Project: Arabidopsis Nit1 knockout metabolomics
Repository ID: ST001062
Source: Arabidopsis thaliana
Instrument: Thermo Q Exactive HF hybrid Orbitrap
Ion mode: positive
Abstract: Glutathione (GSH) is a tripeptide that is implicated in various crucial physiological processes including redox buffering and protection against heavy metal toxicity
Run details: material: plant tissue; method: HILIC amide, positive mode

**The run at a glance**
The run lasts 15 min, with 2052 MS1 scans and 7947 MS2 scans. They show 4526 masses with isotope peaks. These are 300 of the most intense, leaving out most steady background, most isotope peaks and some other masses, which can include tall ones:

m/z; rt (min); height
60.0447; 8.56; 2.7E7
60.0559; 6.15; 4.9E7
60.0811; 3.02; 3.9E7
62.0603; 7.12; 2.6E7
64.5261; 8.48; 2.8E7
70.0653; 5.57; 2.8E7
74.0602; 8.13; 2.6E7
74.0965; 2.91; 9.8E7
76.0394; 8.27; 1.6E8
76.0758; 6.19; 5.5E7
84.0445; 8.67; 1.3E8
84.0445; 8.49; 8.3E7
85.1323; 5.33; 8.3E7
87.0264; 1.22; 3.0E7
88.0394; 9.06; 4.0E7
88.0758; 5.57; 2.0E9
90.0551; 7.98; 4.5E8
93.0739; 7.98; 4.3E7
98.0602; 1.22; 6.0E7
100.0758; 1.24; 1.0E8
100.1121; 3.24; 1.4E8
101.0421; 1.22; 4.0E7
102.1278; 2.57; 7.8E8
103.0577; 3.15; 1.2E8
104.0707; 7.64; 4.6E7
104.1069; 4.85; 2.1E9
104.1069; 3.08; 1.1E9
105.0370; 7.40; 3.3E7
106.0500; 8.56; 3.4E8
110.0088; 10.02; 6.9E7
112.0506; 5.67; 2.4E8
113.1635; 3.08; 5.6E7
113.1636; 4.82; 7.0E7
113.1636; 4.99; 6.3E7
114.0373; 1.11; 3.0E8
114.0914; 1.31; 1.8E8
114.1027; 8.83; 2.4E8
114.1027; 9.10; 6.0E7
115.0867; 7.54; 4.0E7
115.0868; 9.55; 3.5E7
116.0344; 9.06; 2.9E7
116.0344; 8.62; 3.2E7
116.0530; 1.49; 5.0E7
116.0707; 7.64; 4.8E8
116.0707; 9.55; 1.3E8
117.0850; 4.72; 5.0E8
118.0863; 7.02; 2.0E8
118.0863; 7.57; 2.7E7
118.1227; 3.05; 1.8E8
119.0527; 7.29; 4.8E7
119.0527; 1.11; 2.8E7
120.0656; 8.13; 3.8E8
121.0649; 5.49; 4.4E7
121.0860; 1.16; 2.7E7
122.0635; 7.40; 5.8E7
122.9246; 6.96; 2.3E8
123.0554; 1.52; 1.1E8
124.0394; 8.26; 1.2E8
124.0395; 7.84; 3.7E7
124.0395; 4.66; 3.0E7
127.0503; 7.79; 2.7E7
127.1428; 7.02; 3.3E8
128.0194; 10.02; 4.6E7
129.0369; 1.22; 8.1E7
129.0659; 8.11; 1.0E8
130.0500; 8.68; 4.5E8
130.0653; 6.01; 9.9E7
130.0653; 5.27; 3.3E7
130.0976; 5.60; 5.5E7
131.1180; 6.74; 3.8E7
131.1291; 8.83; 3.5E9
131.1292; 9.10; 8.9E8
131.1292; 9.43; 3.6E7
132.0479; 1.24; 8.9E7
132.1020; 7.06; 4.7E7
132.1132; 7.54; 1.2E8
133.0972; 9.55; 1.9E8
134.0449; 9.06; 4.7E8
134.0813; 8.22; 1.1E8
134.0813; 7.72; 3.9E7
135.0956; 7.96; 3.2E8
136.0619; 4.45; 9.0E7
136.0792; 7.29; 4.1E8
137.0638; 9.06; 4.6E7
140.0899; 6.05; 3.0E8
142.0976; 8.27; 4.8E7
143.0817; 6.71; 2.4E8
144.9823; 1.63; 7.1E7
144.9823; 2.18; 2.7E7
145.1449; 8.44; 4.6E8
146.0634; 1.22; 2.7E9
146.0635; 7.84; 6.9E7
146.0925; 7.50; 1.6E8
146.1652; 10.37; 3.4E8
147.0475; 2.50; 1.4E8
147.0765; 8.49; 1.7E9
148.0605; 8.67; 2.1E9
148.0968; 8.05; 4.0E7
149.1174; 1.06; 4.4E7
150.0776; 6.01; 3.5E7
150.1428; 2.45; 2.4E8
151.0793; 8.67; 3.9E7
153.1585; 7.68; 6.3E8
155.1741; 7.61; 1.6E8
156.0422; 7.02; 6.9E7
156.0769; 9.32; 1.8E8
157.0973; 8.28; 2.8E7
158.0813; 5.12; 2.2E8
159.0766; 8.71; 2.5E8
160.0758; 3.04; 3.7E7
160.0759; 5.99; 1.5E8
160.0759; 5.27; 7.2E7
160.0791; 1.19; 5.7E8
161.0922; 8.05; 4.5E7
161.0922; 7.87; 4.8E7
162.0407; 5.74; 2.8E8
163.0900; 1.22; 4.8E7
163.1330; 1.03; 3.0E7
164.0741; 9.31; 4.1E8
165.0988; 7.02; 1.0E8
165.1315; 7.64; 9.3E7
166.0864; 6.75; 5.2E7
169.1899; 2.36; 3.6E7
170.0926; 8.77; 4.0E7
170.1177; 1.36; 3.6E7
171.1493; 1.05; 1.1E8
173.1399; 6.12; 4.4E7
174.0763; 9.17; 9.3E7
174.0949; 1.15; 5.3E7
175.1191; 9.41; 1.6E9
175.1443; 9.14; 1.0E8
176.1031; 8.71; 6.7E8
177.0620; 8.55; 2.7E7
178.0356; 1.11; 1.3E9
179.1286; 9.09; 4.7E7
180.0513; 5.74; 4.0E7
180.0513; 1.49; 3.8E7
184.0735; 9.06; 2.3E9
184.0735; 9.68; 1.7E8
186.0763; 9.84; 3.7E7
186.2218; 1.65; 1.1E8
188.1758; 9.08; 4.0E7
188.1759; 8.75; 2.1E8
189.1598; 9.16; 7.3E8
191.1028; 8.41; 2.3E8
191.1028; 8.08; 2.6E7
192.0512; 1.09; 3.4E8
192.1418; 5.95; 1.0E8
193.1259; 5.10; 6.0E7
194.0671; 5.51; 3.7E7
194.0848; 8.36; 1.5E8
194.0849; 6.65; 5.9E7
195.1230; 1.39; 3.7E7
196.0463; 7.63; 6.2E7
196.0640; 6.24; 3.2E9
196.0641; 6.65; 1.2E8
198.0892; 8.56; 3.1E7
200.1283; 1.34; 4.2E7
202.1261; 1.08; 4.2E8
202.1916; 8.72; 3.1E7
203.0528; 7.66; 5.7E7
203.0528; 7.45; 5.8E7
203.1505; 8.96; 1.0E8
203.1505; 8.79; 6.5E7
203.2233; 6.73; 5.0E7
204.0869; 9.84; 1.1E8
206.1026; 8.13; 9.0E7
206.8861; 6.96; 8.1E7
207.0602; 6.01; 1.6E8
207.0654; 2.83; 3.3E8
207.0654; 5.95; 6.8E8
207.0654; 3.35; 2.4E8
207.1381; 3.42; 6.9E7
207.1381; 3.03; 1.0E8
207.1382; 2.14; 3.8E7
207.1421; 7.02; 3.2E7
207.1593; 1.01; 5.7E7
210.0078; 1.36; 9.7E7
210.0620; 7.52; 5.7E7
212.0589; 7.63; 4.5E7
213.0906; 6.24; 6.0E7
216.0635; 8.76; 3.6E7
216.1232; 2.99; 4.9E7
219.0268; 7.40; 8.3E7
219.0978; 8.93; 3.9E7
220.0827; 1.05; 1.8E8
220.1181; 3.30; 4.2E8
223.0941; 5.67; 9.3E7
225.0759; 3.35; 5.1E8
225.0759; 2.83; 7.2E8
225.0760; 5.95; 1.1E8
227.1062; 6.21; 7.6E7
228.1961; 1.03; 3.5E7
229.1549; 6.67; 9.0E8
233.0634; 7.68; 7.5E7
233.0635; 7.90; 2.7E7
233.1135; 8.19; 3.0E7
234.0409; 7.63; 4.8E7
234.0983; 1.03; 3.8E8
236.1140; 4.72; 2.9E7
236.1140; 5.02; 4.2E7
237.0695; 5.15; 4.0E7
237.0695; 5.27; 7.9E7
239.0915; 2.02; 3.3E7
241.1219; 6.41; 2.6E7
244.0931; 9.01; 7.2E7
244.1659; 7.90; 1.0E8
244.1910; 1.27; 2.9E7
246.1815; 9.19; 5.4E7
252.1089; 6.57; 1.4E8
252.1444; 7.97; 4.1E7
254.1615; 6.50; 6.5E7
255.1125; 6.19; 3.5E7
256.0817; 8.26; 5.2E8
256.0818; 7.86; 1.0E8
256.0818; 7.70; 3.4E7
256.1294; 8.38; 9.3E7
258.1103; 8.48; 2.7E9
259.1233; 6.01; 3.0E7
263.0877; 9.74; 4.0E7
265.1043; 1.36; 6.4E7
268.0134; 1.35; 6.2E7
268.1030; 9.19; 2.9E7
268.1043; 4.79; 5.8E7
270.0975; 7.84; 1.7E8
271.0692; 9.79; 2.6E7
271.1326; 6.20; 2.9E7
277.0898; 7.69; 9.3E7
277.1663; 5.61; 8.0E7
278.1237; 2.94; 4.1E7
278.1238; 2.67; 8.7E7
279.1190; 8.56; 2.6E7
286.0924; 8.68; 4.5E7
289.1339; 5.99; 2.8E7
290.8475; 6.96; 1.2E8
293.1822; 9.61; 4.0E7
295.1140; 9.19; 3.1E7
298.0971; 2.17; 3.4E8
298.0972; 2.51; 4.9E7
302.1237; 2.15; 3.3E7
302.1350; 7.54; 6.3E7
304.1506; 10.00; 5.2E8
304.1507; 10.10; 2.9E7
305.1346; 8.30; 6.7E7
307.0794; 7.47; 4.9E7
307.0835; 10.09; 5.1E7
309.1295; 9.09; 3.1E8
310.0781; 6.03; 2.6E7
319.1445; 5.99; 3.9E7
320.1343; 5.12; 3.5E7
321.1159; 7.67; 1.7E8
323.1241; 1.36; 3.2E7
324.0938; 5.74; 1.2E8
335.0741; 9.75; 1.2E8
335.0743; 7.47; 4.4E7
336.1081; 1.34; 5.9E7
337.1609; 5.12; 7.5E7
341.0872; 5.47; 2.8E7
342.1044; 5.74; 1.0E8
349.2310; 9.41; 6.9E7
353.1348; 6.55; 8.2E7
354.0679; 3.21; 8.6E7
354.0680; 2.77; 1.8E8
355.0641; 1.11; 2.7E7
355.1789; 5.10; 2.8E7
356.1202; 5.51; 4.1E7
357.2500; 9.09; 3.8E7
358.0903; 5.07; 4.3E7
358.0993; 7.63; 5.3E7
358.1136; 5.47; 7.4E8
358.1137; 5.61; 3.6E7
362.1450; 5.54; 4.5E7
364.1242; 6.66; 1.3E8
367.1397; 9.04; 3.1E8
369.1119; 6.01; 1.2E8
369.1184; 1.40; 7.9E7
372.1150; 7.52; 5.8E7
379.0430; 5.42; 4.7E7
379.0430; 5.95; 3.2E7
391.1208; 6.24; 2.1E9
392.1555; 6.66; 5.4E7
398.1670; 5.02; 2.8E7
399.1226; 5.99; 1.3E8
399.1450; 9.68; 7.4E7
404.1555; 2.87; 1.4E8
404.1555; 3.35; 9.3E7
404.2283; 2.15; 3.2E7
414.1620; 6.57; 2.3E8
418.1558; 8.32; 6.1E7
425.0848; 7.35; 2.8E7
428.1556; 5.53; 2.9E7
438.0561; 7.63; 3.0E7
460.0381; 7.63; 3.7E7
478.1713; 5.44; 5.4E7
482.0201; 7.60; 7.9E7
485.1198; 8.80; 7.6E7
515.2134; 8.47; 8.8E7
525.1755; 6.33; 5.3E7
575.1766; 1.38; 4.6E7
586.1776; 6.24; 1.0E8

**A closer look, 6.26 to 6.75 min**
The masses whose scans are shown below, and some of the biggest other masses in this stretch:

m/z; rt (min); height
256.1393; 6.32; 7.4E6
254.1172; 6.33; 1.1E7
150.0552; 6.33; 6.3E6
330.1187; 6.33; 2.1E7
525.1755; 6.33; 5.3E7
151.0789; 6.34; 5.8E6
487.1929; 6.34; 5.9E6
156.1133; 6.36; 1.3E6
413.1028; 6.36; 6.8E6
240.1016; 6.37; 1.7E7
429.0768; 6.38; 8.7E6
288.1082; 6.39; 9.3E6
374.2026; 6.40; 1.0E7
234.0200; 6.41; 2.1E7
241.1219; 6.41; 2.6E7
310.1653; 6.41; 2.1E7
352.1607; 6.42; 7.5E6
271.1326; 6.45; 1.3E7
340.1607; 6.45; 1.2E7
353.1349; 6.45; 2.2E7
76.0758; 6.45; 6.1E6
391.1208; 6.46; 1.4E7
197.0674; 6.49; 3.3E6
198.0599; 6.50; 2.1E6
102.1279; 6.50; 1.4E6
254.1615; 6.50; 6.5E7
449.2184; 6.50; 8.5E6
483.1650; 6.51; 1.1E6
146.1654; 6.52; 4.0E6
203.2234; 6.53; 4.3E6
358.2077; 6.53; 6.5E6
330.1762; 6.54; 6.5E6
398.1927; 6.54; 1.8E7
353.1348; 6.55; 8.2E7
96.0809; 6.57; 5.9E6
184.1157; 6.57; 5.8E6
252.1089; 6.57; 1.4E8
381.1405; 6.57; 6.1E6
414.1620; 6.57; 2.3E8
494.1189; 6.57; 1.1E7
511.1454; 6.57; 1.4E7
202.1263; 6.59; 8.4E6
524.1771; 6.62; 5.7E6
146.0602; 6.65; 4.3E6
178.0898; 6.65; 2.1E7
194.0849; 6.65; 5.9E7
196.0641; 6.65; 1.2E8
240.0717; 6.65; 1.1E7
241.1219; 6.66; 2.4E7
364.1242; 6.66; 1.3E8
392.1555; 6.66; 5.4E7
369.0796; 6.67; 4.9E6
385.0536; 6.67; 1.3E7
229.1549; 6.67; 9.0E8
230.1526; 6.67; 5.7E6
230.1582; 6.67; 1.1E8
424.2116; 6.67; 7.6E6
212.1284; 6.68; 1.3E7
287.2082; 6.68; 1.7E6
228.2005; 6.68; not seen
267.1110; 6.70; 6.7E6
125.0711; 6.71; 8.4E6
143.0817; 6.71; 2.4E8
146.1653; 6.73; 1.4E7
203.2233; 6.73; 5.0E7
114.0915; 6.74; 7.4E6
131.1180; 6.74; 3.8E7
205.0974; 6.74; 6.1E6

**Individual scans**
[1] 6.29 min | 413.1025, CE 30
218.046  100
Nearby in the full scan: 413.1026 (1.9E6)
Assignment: [2M+Na]+ of C6H13NO4S; a weak lead is MES, O=S(=O)(O)CCN1CCOCC1 or something close to it. This ion alone may not settle the call.
Assigned peaks:
218.046: C6H13NNaO4S+

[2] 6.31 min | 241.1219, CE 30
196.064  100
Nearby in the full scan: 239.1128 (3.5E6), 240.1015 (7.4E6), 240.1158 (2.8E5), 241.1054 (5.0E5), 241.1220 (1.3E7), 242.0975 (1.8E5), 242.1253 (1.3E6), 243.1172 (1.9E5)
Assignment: The ion is C8H21N2O4S+. A better scan would help confirm this.
Assigned peaks:
196.064: C6H14NO4S+

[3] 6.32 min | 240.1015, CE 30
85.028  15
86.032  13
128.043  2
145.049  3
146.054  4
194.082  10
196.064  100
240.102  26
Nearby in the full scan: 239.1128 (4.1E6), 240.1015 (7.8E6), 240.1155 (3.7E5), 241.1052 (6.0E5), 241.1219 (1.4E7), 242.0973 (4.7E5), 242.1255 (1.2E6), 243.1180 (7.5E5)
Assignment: Formula candidates: C7H18N3O4S+, score 0.58. The first would be C7H17N3O4S as [M+H]+. Assuming C7H18N3O4S+: peaks explained: 196.064 C6H14NO4S+, 85.028 C4H5O2+.

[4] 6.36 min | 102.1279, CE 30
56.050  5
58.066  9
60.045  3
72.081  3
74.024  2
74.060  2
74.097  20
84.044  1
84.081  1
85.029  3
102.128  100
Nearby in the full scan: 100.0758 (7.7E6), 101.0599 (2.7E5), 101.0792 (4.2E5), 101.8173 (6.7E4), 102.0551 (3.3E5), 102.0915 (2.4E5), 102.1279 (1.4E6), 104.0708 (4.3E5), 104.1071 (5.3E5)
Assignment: Tentatively Triethylamine, CCN(CC)CC (C6H15N, [M+H]+). Class: Organonitrogen compounds.
Structure candidates for C6H15N [M+H]+, most likely first:
Triethylamine, CCN(CC)CC, p=0.52
none of these, p=0.48
Assigned peaks:
102.128: precursor
74.097: C4H12N+
72.081: C4H10N+
58.066: C3H8N+

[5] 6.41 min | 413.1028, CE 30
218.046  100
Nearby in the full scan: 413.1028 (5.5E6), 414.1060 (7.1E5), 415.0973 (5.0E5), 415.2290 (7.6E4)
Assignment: [2M+Na]+ of C6H13NO4S; a weak lead is MES, O=S(=O)(O)CCN1CCOCC1 or something close to it. This ion alone may not settle the call.
Assigned peaks:
218.046: C6H13NNaO4S+

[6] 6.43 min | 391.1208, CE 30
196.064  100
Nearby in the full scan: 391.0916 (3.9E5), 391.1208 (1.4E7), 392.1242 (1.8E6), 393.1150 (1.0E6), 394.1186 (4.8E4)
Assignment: Likely MES, O=S(=O)(O)CCN1CCOCC1 (C6H13NO4S, [2M+H]+). This ion alone may not settle the call.
Assigned peaks:
196.064: C6H14NO4S+

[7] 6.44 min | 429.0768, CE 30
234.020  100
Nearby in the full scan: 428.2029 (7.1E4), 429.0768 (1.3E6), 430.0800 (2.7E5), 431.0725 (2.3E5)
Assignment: Elutes with scan 1, and the two masses fit one molecule, C6H13NO4S, as [2M+Na]+ there and [2M+K]+ here. The ion is then C12H26KN2O8S2+.
Assigned peaks:
234.020: C6H13KNO4S+

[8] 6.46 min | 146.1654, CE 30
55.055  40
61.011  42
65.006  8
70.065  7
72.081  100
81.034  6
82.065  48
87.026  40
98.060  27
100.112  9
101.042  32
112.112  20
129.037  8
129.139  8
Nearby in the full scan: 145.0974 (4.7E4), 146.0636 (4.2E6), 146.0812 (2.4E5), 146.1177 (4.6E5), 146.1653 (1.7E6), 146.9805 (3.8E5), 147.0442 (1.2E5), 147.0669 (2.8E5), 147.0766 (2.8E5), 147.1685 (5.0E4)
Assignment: Likely spermidine, NCCCCNCCCN or a close isomer (C7H19N3, [M+H]+). The spectrum may be mixed.

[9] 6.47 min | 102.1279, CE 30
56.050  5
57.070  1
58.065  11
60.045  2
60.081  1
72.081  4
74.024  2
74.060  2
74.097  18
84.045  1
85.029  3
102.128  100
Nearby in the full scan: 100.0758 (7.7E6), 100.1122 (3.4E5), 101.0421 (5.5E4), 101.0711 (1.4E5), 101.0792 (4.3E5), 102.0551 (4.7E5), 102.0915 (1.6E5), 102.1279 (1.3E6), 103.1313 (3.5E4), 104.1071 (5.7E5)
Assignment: C6H16N+; most likely C6H15N as [M+H]+. No structure assigned. Class: Organonitrogen compounds.
Structure candidates for C6H15N [M+H]+, most likely first:
Triethylamine, CCN(CC)CC, p=0.42
none of these, p=0.58
Assigned peaks:
102.128: precursor
74.097: C4H12N+
72.081: C4H10N+
60.081: C3H10N+
58.065: C3H8N+

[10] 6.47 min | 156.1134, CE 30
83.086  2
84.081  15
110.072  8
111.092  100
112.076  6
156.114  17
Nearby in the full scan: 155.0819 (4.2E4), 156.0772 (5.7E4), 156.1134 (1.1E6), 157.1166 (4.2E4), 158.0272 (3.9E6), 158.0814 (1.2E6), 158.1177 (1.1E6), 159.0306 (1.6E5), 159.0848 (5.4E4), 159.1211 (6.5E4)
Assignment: C7H14N3O+; most likely C7H13N3O as [M+H]+. No structure assigned. Class: Carboxylic acids and derivatives.
Assigned peaks:
156.114: precursor
112.076: C6H10NO+
111.092: C6H11N2+
110.072: C5H8N3+
84.081: C5H10N+

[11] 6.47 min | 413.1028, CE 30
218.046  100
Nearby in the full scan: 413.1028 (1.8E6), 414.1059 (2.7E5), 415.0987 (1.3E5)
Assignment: [2M+Na]+ of C6H13NO4S; a weak lead is MES, O=S(=O)(O)CCN1CCOCC1 or something close to it. This ion alone may not settle the call.
Assigned peaks:
218.046: C6H13NNaO4S+

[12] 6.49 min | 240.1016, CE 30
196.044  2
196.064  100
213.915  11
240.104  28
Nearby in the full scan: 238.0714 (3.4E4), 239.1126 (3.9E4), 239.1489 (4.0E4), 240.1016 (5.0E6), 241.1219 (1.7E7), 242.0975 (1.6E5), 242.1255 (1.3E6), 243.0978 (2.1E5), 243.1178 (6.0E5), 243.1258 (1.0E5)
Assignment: Formula candidates: C7H18N3O4S+, score 0.59. The first would be C7H17N3O4S as [M+H]+.

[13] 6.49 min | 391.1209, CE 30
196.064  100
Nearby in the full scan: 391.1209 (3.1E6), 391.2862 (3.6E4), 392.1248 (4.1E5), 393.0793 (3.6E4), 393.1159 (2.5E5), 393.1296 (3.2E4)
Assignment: Likely MES, O=S(=O)(O)CCN1CCOCC1 (C6H13NO4S, [2M+H]+). This ion alone may not settle the call.
Assigned peaks:
196.064: C6H14NO4S+

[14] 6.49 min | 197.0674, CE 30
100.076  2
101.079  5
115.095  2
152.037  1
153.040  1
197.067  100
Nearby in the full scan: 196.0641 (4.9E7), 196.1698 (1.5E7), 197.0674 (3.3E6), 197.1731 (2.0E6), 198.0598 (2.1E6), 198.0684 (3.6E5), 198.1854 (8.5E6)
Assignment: The ion is C6H14NO4S+. The selected precursor is its M+1 isotope peak.

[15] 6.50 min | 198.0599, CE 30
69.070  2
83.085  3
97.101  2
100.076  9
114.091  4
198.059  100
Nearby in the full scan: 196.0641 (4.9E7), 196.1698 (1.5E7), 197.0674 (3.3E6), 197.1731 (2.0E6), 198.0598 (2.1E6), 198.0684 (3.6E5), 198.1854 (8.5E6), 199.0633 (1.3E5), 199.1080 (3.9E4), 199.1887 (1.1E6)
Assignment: By mass alone: 100.076 C5H10NO+, 83.085 C6H11+, 69.070 C5H9+. The spectrum may be mixed.

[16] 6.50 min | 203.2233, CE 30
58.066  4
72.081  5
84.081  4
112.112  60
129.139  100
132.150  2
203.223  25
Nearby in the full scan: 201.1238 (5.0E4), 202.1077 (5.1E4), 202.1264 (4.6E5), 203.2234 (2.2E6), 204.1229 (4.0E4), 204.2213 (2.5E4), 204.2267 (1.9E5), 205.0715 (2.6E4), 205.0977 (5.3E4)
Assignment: C10H27N4+; most likely C10H26N4 as [M+H]+. No structure assigned. Class: Organonitrogen compounds.
Assigned peaks:
203.223: precursor
129.139: C7H17N2+
72.081: C4H10N+

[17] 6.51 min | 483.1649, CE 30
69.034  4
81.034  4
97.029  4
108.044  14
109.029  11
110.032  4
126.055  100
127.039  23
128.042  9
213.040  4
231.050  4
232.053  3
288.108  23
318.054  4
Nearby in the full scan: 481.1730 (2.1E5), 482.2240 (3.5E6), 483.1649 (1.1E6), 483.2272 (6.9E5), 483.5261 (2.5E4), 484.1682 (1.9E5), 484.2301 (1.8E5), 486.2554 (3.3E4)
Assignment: By mass alone: 127.039 C6H7O3+, 126.055 C6H8NO2+, 109.029 C6H5O2+, 108.044 C6H6NO+.

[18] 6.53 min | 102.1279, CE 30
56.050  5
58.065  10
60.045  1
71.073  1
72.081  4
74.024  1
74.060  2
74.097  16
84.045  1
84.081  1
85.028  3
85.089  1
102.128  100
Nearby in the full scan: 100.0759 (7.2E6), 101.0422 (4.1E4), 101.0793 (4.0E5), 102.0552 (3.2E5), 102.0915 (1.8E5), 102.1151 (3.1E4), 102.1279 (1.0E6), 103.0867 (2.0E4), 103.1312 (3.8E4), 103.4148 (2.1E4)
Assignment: Tentatively Triethylamine, CCN(CC)CC (C6H15N, [M+H]+). Class: Organonitrogen compounds.
Structure candidates for C6H15N [M+H]+, most likely first:
Triethylamine, CCN(CC)CC, p=0.52
none of these, p=0.48
Assigned peaks:
102.128: precursor
74.097: C4H12N+
72.081: C4H10N+
58.065: C3H8N+

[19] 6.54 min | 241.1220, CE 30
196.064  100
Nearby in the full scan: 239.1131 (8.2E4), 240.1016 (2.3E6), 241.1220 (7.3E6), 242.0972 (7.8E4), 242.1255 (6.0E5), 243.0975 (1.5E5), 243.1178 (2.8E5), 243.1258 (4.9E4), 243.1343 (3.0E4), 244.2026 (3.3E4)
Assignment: The ion is C8H21N2O4S+. A better scan would help confirm this.
Assigned peaks:
196.064: C6H14NO4S+

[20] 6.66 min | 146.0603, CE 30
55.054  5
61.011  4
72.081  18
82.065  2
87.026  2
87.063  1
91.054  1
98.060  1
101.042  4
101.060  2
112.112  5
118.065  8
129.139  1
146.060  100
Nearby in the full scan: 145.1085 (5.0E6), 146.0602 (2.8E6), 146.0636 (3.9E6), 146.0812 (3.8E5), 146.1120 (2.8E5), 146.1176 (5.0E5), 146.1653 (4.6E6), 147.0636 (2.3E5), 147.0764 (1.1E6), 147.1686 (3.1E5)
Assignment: The ion is C9H8NO+. A better scan would help confirm this. The spectrum may be mixed.

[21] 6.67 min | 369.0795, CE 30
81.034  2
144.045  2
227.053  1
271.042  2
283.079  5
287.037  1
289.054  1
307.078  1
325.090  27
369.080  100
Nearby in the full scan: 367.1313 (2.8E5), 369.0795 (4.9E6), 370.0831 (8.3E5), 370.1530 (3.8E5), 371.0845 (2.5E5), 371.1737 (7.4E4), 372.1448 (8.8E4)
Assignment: C14H18NaO10+; most likely C14H18O10 as [M+Na]+. No structure assigned. Class: Organooxygen compounds.
Structure candidates for C14H18O10 [M+Na]+, most likely first:
O=C(O)CC(=O)OCC1OC(OCc2ccco2)C(O)C(O)C1O (in silico), p=0.17
none of these, p=0.83
Assigned peaks:
369.080: precursor
325.090: C13H18NaO8+
307.078: C13H16NaO7+
283.079: C11H16NaO7+
271.042: C9H12NaO8+
227.053: C8H12NaO6+
81.034: C5H5O+

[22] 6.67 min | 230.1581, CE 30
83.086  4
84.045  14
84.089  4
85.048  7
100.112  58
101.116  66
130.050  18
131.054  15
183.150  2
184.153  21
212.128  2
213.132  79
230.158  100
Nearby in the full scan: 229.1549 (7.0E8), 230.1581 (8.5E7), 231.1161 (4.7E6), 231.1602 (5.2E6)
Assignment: The ion is C11H21N2O3+. The selected precursor is its M+1 isotope peak.

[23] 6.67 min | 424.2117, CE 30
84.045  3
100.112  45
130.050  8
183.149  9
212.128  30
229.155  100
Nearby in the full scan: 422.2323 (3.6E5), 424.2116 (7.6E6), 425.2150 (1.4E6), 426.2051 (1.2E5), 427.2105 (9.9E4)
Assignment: By mass alone: 130.050 C5H8NO3+, 100.112 C6H14N+. Formula candidates: C17H34N3O7S+, score 0.20.

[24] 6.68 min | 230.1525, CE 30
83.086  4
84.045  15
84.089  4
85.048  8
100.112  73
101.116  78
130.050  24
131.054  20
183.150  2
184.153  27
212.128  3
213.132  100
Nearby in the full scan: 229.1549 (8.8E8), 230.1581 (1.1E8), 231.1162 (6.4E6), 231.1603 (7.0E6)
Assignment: By mass alone: 100.112 C6H14N+, 84.045 C4H6NO+. Often a marker: 84.045 (glutamate or glutamine fragment); isomers are possible. The spectrum may be mixed.

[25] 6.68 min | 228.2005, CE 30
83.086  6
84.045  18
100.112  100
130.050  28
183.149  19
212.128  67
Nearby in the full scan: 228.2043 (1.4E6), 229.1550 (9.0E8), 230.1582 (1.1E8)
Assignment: Unknown.

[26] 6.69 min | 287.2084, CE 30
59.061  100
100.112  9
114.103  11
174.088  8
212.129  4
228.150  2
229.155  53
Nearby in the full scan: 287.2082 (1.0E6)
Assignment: By mass alone: 114.103 C5H12N3+, 100.112 C6H14N+, 59.061 C2H7N2+. Formula candidates: C13H27N4O3+, score 0.40.

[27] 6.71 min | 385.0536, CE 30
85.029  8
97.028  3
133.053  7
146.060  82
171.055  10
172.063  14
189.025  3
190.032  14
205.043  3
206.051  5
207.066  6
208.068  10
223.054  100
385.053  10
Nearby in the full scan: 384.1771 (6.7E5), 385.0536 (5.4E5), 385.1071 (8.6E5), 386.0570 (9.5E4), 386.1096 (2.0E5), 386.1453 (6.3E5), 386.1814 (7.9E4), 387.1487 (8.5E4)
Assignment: Comes out with scan 21, and together they fit one molecule, C14H18O10, as [M+Na]+ there and [M+K]+ here. The ion is then C14H18KO10+.

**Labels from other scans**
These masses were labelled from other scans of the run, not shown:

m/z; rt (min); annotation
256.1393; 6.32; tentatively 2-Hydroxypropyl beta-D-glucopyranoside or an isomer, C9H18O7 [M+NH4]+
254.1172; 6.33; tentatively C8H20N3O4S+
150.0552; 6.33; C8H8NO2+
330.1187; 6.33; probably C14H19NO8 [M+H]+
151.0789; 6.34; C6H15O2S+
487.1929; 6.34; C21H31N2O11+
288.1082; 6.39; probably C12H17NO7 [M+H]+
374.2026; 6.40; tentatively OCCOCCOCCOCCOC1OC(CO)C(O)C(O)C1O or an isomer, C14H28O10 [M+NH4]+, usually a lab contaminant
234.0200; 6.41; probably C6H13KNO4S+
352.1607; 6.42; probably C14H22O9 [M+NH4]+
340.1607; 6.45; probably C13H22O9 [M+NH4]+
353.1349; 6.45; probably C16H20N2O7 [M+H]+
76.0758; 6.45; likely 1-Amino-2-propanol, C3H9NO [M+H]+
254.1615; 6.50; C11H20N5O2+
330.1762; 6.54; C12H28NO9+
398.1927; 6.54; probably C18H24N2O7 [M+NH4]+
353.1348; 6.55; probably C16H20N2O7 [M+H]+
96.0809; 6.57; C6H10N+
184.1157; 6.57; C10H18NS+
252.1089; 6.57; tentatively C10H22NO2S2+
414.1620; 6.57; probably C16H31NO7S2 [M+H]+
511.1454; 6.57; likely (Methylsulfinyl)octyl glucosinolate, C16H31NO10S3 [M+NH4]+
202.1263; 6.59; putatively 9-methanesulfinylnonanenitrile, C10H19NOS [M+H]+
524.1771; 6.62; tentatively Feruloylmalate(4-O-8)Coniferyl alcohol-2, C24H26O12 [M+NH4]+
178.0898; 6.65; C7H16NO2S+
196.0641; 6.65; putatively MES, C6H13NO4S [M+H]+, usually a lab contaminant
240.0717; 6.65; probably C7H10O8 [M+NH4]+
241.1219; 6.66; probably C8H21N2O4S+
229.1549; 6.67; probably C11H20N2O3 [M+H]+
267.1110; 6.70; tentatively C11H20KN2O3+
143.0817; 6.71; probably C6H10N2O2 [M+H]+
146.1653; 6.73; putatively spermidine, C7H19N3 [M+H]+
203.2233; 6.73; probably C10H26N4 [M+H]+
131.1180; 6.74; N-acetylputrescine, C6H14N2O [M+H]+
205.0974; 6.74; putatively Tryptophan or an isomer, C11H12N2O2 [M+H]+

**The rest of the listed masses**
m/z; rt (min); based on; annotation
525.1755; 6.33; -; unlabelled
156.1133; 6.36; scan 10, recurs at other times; probably C7H13N3O [M+H]+ (perhaps background, or a peak's tail)
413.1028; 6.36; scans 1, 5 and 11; tentatively MES or an isomer, C6H13NO4S [2M+Na]+, usually a lab contaminant
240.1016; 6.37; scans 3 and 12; unlabelled
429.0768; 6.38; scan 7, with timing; probably [2M+K]+ of the molecule that gives 413.1028 (tentatively MES or an isomer), usually a lab contaminant
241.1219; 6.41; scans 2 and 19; probably C8H21N2O4S+
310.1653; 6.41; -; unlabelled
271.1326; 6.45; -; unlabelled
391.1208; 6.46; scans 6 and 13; likely MES, C6H13NO4S [2M+H]+, usually a lab contaminant
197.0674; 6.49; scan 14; perhaps an isotope peak of C6H14NO4S+
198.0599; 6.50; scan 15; unlabelled
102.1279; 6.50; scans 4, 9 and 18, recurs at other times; tentatively Triethylamine, C6H15N [M+H]+, usually a lab contaminant (perhaps background, or a peak's tail)
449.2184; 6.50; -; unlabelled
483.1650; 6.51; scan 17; unlabelled
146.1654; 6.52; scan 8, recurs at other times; likely spermidine or an isomer, C7H19N3 [M+H]+ (the spectrum may be mixed) (perhaps background, or a peak's tail)
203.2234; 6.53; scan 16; probably C10H26N4 [M+H]+
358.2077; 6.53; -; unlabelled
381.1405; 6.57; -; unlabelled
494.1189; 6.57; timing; probably [M+H]+ of the molecule that gives 511.1454 (likely (Methylsulfinyl)octyl glucosinolate)
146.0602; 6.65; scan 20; probably C9H8NO+ (the spectrum may be mixed)
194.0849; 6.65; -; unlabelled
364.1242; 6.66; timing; probably [M+NH4]+ of the molecule that gives 369.0796 (C14H18O10)
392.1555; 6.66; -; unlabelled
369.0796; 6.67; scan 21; probably C14H18O10 [M+Na]+
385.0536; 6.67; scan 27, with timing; probably [M+K]+ of the molecule that gives 369.0796 (C14H18O10)
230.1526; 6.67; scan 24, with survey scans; probably an isotope peak of 229.1549
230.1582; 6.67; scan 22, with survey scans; probably an isotope peak of 229.1549
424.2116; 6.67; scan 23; unlabelled
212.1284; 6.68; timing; probably [M+H-NH3]+ of the molecule that gives 229.1549 (C11H20N2O3)
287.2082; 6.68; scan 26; unlabelled
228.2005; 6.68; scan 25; unlabelled
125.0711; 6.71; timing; probably [M+H-H2O]+ of the molecule that gives 143.0817 (C6H10N2O2)
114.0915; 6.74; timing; probably [M+H-NH3]+ of the molecule that gives 131.1180 (N-acetylputrescine)

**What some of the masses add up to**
- At 6.36 min, 2 masses probably come from one molecule, tentatively MES or an isomer (C6H13NO4S), usually a lab contaminant: 413.1028 [2M+Na]+ and 429.0768 [2M+K]+.
- At 6.57 min, 2 masses probably come from one molecule, likely (Methylsulfinyl)octyl glucosinolate (C16H31NO10S3): 511.1454 [M+NH4]+ and 494.1189 [M+H]+.
- At 6.67 min, 3 masses probably come from one molecule, C14H18O10: 369.0796 [M+Na]+, 364.1242 [M+NH4]+ and 385.0536 [M+K]+.
- At 6.67 min, 2 masses probably come from one molecule, C11H20N2O3: 229.1549 [M+H]+ and 212.1284 [M+H-NH3]+.
- At 6.71 min, 2 masses probably come from one molecule, C6H10N2O2: 143.0817 [M+H]+ and 125.0711 [M+H-H2O]+.
- At 6.74 min, 2 masses probably come from one molecule, N-acetylputrescine (C6H14N2O): 131.1180 [M+H]+ and 114.0915 [M+H-NH3]+.